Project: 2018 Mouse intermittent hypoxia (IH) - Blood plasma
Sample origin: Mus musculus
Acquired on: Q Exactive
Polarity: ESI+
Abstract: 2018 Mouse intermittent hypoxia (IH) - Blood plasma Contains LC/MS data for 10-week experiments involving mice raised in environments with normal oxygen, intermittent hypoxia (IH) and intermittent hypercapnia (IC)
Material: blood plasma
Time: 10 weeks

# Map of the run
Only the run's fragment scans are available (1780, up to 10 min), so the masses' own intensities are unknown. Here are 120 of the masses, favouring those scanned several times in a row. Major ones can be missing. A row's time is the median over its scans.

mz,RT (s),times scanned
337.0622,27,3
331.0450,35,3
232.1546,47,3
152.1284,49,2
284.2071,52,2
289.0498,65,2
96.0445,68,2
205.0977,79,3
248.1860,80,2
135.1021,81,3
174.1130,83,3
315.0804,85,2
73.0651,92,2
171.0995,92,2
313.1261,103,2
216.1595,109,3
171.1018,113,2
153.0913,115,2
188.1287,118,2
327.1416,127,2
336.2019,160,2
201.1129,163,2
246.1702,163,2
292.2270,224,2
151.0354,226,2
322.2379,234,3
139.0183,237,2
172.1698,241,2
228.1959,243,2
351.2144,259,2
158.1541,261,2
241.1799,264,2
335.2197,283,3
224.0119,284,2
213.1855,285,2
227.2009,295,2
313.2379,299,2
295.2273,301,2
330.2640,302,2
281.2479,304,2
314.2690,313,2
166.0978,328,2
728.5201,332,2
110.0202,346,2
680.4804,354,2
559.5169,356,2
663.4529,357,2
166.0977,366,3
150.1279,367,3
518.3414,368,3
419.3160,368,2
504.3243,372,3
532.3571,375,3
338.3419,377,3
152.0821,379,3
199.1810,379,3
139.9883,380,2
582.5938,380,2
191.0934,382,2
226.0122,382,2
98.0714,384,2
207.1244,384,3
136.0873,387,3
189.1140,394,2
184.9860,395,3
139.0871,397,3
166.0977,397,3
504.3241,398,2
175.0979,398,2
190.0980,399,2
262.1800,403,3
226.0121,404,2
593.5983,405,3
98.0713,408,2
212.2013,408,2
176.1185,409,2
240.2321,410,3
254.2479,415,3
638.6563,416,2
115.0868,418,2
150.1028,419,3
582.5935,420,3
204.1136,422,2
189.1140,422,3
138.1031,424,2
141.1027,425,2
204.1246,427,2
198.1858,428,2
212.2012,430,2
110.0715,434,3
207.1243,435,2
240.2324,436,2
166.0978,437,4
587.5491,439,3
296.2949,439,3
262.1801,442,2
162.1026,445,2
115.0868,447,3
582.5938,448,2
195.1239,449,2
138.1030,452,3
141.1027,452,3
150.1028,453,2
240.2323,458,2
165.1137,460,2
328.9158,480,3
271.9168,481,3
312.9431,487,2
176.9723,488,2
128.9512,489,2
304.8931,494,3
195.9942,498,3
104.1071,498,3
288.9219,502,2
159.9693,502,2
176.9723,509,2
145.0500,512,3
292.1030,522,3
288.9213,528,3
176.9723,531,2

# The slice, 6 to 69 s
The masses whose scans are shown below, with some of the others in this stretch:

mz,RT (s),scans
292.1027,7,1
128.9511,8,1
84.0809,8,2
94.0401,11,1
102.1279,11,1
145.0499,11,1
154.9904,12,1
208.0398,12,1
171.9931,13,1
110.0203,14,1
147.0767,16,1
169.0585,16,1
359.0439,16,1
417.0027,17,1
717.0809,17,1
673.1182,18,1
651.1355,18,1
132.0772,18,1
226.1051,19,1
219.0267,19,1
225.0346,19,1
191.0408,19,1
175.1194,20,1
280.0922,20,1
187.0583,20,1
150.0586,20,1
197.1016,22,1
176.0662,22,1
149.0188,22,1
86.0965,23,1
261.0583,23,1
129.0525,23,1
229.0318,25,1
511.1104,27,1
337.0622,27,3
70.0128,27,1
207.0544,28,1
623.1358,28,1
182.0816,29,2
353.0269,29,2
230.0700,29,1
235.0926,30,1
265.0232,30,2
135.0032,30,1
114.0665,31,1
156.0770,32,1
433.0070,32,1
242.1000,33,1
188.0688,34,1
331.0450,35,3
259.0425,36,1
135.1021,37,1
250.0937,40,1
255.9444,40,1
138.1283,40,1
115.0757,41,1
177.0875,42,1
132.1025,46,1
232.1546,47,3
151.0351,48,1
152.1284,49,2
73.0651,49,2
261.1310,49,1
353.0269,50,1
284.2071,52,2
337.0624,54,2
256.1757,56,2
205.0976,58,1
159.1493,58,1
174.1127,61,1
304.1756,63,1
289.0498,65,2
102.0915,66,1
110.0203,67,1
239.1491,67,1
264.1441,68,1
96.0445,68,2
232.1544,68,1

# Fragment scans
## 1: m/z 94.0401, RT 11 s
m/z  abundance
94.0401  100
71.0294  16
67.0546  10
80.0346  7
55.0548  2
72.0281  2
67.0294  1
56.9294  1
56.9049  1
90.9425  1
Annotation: By mass alone: 67.0294 C3H3N2+, 55.0548 C4H7+. No formula scored well. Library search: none.

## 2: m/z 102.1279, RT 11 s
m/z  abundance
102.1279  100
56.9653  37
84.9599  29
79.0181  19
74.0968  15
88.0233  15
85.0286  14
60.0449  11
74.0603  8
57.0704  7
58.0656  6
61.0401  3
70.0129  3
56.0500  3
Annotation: Tentative composition C6H16N+.

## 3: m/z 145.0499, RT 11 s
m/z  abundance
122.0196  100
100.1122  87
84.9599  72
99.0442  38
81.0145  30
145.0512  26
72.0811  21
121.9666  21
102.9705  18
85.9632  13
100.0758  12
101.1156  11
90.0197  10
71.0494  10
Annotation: Tentative composition C6H9O4+. A better scan would help confirm this. Much of the strong signal is not assigned to this ion.

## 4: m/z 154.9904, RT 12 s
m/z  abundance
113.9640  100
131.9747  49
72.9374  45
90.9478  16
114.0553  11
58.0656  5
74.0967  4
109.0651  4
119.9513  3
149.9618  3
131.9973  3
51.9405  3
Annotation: Likely inorganic or metal-containing ion.

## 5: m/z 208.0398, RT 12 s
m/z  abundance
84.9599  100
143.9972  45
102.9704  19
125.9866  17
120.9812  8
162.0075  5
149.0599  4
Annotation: Probably not a sample metabolite as such: calcium adduct ion, CaC7H10N3O2+.

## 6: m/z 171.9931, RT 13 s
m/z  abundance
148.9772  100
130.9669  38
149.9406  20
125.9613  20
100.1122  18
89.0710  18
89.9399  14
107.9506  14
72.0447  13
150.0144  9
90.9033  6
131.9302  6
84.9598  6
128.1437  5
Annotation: Likely inorganic or metal-containing ion.

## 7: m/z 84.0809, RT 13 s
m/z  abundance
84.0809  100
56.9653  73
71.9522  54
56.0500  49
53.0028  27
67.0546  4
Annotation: Ion formula C5H10N+; adduct and structure open. Possibly formed in the source.

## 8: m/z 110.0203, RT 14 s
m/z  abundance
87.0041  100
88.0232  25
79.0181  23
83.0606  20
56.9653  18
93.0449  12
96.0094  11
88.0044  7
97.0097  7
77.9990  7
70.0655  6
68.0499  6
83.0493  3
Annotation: No formula scored well. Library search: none.

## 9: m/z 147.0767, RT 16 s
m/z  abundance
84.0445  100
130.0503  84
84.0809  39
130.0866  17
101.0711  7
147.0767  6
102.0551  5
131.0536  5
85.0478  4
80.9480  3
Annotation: [M+H]+ of Glutamine (C5H10N2O3); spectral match. O=C(O)C(N)CCC(=N)O Regioisomers cannot be ruled out by MS2.
Annotated peaks:
m/z 84.0445 C4H6NO+ (CH5NO2 lost)
m/z 101.0711 C4H9N2O+ (CH2O2 lost)
m/z 102.0551 C4H8NO2+ (CH3NO lost)
m/z 130.0503 C5H8NO3+ (NH3 lost)
m/z 147.0767 C5H11N2O3+ (precursor)

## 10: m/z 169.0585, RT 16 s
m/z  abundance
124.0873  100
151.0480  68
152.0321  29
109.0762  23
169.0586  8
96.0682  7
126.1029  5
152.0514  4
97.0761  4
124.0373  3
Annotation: Comes out with scan 9, and together they fit one molecule, C5H10N2O3, as [M+H]+ there and [M+Na]+ here. So this ion is probably C5H10N2NaO3+.

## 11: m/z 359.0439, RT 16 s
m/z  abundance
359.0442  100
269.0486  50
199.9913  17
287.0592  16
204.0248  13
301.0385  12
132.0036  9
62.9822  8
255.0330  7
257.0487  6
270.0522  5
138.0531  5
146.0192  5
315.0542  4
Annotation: Tentative formulas, best first: C15H11N4O5S+ 0.08. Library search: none.

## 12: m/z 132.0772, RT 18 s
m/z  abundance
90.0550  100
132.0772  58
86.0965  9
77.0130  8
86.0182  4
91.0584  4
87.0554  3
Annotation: Likely Creatine, CN(CC(=O)O)C(=N)N (C4H9N3O2, [M+H]+).
Possible structures for C4H9N3O2 [M+H]+ (probability):
Creatine, CN(CC(=O)O)C(=N)N: 88%
something else: 12%
Annotated peaks:
m/z 90.0550 C3H8NO2+ (CH2N2 lost)
m/z 132.0772 C4H10N3O2+ (precursor)

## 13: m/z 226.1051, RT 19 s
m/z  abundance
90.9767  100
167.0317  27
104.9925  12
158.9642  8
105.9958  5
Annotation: Tentative composition C9H17NNaO4+. Much of the strong signal is not assigned to this ion.

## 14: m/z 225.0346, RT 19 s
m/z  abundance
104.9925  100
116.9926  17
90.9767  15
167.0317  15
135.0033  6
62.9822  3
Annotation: Tentative formulas, best first: C7H14O4PS+ 0.25. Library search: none.

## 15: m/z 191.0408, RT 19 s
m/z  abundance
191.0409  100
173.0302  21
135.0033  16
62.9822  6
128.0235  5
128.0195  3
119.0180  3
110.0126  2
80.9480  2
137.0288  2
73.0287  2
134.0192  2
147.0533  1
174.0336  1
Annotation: Appears at about the same time as scan 9, and the two masses fit one molecule, C5H10N2O3, as [M+H]+ there and [M+2Na-H]+ here. Going by this scan only: Precursor loses H2O to 173.0302. No formula scored well. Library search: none.

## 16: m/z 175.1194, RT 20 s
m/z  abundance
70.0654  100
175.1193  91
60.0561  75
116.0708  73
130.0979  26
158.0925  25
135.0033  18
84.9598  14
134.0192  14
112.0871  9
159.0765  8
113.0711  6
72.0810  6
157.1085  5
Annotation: Arginine, C6H14N4O2, [M+H]+, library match (level 2). SMILES N=C(N)NCCCC(N)C(=O)O Isomers are not excluded.
Annotated peaks:
m/z 70.0654 C4H8N+ (C2H7N3O2 lost)
m/z 72.0810 C4H10N+ (C2H5N3O2 lost)
m/z 112.0871 C5H10N3+ (CH5NO2 lost)
m/z 113.0711 C5H9N2O+ (CH6N2O lost)
m/z 116.0708 C5H10NO2+ (piece *CCCC(N)C(=O)O)
m/z 130.0979 C5H12N3O+ (CH3NO lost)
m/z 157.1085 C6H13N4O+ (H2O lost)
m/z 158.0925 C6H12N3O2+ (NH3 lost)
m/z 175.1193 C6H15N4O2+ (precursor)

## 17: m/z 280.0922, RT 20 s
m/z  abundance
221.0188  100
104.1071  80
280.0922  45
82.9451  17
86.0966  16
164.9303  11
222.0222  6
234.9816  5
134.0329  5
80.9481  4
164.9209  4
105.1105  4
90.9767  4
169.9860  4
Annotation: Likely Glycero-3-phosphocholine, C[N+](C)(C)CCOP(=O)([O-])OCC(O)CO (C8H20NO6P, [M+Na]+).
Possible structures for C8H20NO6P [M+Na]+ (probability):
Glycero-3-phosphocholine, C[N+](C)(C)CCOP(=O)([O-])OCC(O)CO: 85%
beta-glycerylphosphocholine, C[N+](C)(C)CCOP(=O)([O-])OC(CO)CO: 3%
something else: 12%
Annotated peaks:
m/z 86.0966 C5H12N+ (C3H8NaO6P lost)
m/z 104.1071 C5H14NO+ choline
m/z 221.0188 C5H11NaO6P+ (piece *CCOP(=O)([O-])OCC(O)CO)
m/z 280.0922 C8H20NNaO6P+ (precursor)

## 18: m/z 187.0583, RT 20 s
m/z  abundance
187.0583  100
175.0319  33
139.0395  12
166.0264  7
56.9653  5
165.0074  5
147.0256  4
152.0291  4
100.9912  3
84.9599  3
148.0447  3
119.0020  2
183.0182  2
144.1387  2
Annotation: No formula scored well. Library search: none.

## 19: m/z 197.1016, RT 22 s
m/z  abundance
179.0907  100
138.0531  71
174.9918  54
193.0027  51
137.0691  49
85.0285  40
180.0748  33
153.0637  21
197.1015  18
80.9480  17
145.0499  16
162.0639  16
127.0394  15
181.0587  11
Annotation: Elutes with scan 16, and together they fit one molecule, C6H14N4O2, as [M+H]+ there and [M+Na]+ here. Without that clue: Precursor loses NH3 to 180.0748, H2O to 179.0907, H2O + NH3 to 162.0639. No formula scored well. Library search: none.

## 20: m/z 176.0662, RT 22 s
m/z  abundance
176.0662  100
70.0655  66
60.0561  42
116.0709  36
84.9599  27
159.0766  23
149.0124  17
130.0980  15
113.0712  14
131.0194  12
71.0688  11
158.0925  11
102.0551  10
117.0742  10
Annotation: By mass alone: 113.0712 C5H9N2O+, 102.0551 C4H8NO2+. No formula scored well. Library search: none.

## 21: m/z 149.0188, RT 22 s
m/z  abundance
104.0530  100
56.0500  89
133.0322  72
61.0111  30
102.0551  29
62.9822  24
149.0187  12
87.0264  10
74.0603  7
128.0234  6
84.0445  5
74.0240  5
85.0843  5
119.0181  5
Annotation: By mass alone: 74.0240 C2H4NO2+. No formula scored well. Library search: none.

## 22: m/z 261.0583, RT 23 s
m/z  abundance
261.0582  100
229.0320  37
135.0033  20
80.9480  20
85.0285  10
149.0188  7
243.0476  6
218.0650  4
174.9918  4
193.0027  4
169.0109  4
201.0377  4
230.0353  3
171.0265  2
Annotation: C8H14NaO8+; most likely C8H14O8 as [M+Na]+. No structure assigned.

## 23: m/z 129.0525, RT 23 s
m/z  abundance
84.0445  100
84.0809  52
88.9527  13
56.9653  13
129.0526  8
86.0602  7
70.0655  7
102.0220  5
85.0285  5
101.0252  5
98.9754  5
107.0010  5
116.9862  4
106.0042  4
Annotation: By mass alone: 85.0285 C4H5O2+, 84.0445 C4H6NO+. Often a marker: 84.0445 (glutamate or glutamine fragment); isomers are possible. No formula scored well. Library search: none.

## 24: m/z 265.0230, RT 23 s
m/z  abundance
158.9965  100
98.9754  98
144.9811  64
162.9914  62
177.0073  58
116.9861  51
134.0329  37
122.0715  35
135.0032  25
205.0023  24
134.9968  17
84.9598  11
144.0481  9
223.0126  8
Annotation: Probably not a sample metabolite as such: calcium adduct ion, CaC7H13O8+.

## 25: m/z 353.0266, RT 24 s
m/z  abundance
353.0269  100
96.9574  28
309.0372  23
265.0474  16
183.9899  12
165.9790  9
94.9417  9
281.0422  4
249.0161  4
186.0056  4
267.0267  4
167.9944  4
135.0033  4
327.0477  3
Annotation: Probably not a sample metabolite as such: calcium adduct ion, CaC10H14N2O8Na+.

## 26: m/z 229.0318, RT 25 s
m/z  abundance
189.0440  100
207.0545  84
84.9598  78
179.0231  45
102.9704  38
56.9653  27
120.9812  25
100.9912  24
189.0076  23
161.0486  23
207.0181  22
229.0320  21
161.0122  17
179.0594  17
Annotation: No formula scored well. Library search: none.

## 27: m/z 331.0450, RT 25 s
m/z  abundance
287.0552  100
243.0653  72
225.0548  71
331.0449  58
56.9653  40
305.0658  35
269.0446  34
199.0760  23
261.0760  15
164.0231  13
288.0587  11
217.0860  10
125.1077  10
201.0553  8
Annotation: Precursor loses CO2 to 287.0552. By mass alone: 125.1077 C7H13N2+. No formula scored well. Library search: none.

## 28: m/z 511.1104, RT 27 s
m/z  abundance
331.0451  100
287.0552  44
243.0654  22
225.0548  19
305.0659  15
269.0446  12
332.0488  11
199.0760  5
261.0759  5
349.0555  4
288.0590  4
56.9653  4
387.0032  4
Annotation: Tentative formulas, best first: C23H19N4O10+ 0.08. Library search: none.

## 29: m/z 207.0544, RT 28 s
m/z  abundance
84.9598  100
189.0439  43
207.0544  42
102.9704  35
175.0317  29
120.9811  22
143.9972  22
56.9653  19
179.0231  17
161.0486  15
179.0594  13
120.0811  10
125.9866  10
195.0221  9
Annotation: Probably not a sample metabolite as such: calcium adduct ion, CaC6H15O5+.

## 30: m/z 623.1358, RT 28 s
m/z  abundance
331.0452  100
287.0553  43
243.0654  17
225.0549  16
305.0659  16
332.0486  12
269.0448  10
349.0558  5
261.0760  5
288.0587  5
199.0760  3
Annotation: Tentative formulas, best first: C29H28NaO14+ 0.09. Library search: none.

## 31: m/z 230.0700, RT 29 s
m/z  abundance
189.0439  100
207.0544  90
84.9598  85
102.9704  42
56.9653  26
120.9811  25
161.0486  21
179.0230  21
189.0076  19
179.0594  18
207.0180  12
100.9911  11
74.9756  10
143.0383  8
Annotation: Probably not a sample metabolite as such: calcium adduct ion, CaC8H16NO4+.

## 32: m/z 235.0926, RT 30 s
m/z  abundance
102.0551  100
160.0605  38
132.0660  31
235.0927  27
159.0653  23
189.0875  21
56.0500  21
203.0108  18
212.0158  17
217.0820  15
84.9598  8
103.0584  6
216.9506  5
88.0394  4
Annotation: [M+H]+ of C8H14N2O6; best candidate, uncertain: Ethylenediaminetriacetic acid, O=C(O)CNCCN(CC(=O)O)CC(=O)O.
Possible structures for C8H14N2O6 [M+H]+ (probability):
Ethylenediaminetriacetic acid, O=C(O)CNCCN(CC(=O)O)CC(=O)O: 68%
something else: 32%
Annotated peaks:
m/z 56.0500 C3H6N+ (C5H9NO6 lost)
m/z 102.0551 C4H8NO2+ (C4H7NO4 lost)
m/z 132.0660 C5H10NO3+ (C3H5NO3 lost)
m/z 159.0653 C7H11O4+ (CH4N2O2 lost)
m/z 160.0605 C6H10NO4+ (C2H5NO2 lost)
m/z 189.0875 C7H13N2O4+ (CH2O2 lost)
m/z 217.0820 C8H13N2O5+ (H2O lost)
m/z 235.0927 C8H15N2O6+ (precursor)

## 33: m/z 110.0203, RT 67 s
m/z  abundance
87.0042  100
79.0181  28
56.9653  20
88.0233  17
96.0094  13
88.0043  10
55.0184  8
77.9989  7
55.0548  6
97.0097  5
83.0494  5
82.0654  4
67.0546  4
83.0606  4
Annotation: By mass alone: 55.0184 C3H3O+. No formula scored well. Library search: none.

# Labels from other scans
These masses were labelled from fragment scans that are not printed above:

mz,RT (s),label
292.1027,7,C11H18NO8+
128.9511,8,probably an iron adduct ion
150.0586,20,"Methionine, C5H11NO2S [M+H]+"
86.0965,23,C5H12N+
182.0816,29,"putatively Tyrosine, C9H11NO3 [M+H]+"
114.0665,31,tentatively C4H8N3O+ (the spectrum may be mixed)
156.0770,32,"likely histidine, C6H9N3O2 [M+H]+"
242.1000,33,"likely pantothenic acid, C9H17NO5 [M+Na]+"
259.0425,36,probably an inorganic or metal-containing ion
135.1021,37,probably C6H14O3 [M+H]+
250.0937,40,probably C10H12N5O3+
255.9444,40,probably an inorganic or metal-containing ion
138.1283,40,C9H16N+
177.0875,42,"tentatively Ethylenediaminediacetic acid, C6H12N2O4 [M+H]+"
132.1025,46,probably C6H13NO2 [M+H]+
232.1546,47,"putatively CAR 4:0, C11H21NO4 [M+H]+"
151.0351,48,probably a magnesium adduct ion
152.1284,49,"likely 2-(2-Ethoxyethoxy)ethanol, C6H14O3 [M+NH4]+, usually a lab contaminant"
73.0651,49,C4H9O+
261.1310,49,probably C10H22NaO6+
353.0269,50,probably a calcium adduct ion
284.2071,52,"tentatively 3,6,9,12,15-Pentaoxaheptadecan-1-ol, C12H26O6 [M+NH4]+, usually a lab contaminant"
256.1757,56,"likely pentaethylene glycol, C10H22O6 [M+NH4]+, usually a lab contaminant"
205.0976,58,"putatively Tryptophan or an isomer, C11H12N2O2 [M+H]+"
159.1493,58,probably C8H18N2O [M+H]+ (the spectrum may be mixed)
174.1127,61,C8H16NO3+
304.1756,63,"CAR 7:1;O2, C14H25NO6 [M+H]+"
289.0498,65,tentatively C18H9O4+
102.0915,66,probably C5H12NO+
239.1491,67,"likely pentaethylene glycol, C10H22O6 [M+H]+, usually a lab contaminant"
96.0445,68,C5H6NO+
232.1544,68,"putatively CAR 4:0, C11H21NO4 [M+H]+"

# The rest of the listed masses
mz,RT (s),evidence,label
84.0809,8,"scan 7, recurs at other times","probably C5H10N+ (perhaps background, or a peak's tail)"
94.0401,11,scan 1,not assigned
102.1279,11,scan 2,tentatively C6H16N+
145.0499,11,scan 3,tentatively C6H9O4+ (the spectrum may be mixed)
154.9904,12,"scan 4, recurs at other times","probably an inorganic or metal-containing ion (perhaps background, or a peak's tail)"
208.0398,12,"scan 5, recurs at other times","probably a calcium adduct ion (perhaps background, or a peak's tail)"
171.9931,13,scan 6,probably an inorganic or metal-containing ion
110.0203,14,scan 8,not assigned
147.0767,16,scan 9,"putatively Glutamine, C5H10N2O3 [M+H]+"
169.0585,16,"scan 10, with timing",probably [M+Na]+ of the molecule that gives 147.0767 (putatively Glutamine)
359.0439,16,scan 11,not assigned
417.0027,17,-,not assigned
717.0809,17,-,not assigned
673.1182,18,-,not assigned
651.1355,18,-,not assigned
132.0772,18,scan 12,"likely Creatine, C4H9N3O2 [M+H]+"
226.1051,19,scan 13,tentatively C9H17NNaO4+ (the spectrum may be mixed)
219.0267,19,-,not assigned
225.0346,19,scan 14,not assigned
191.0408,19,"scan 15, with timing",probably [M+2Na-H]+ of the molecule that gives 147.0767 (putatively Glutamine)
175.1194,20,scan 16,"putatively Arginine, C6H14N4O2 [M+H]+"
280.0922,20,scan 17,"likely Glycero-3-phosphocholine, C8H20NO6P [M+Na]+"
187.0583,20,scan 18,not assigned
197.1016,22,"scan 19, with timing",probably [M+Na]+ of the molecule that gives 175.1194 (putatively Arginine)
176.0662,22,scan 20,not assigned
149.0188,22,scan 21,not assigned
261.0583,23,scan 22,probably C8H14O8 [M+Na]+
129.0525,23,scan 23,not assigned
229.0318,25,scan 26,not assigned
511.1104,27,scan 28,not assigned
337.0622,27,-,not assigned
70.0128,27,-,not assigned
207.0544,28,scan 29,probably a calcium adduct ion
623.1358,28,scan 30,not assigned
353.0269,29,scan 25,probably a calcium adduct ion
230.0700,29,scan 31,probably a calcium adduct ion
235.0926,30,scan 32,"tentatively Ethylenediaminetriacetic acid, C8H14N2O6 [M+H]+"
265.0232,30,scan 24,probably a calcium adduct ion
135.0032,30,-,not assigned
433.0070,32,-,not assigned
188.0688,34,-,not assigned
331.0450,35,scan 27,not assigned
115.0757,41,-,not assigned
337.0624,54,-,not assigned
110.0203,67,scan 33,not assigned
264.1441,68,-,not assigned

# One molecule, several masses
- At 16 s, 3 masses probably come from one molecule, putatively Glutamine (C5H10N2O3): 147.0767 [M+H]+, 169.0585 [M+Na]+ and 191.0408 [M+2Na-H]+.
- At 20 s, 2 masses probably come from one molecule, putatively Arginine (C6H14N4O2): 175.1194 [M+H]+ and 197.1016 [M+Na]+.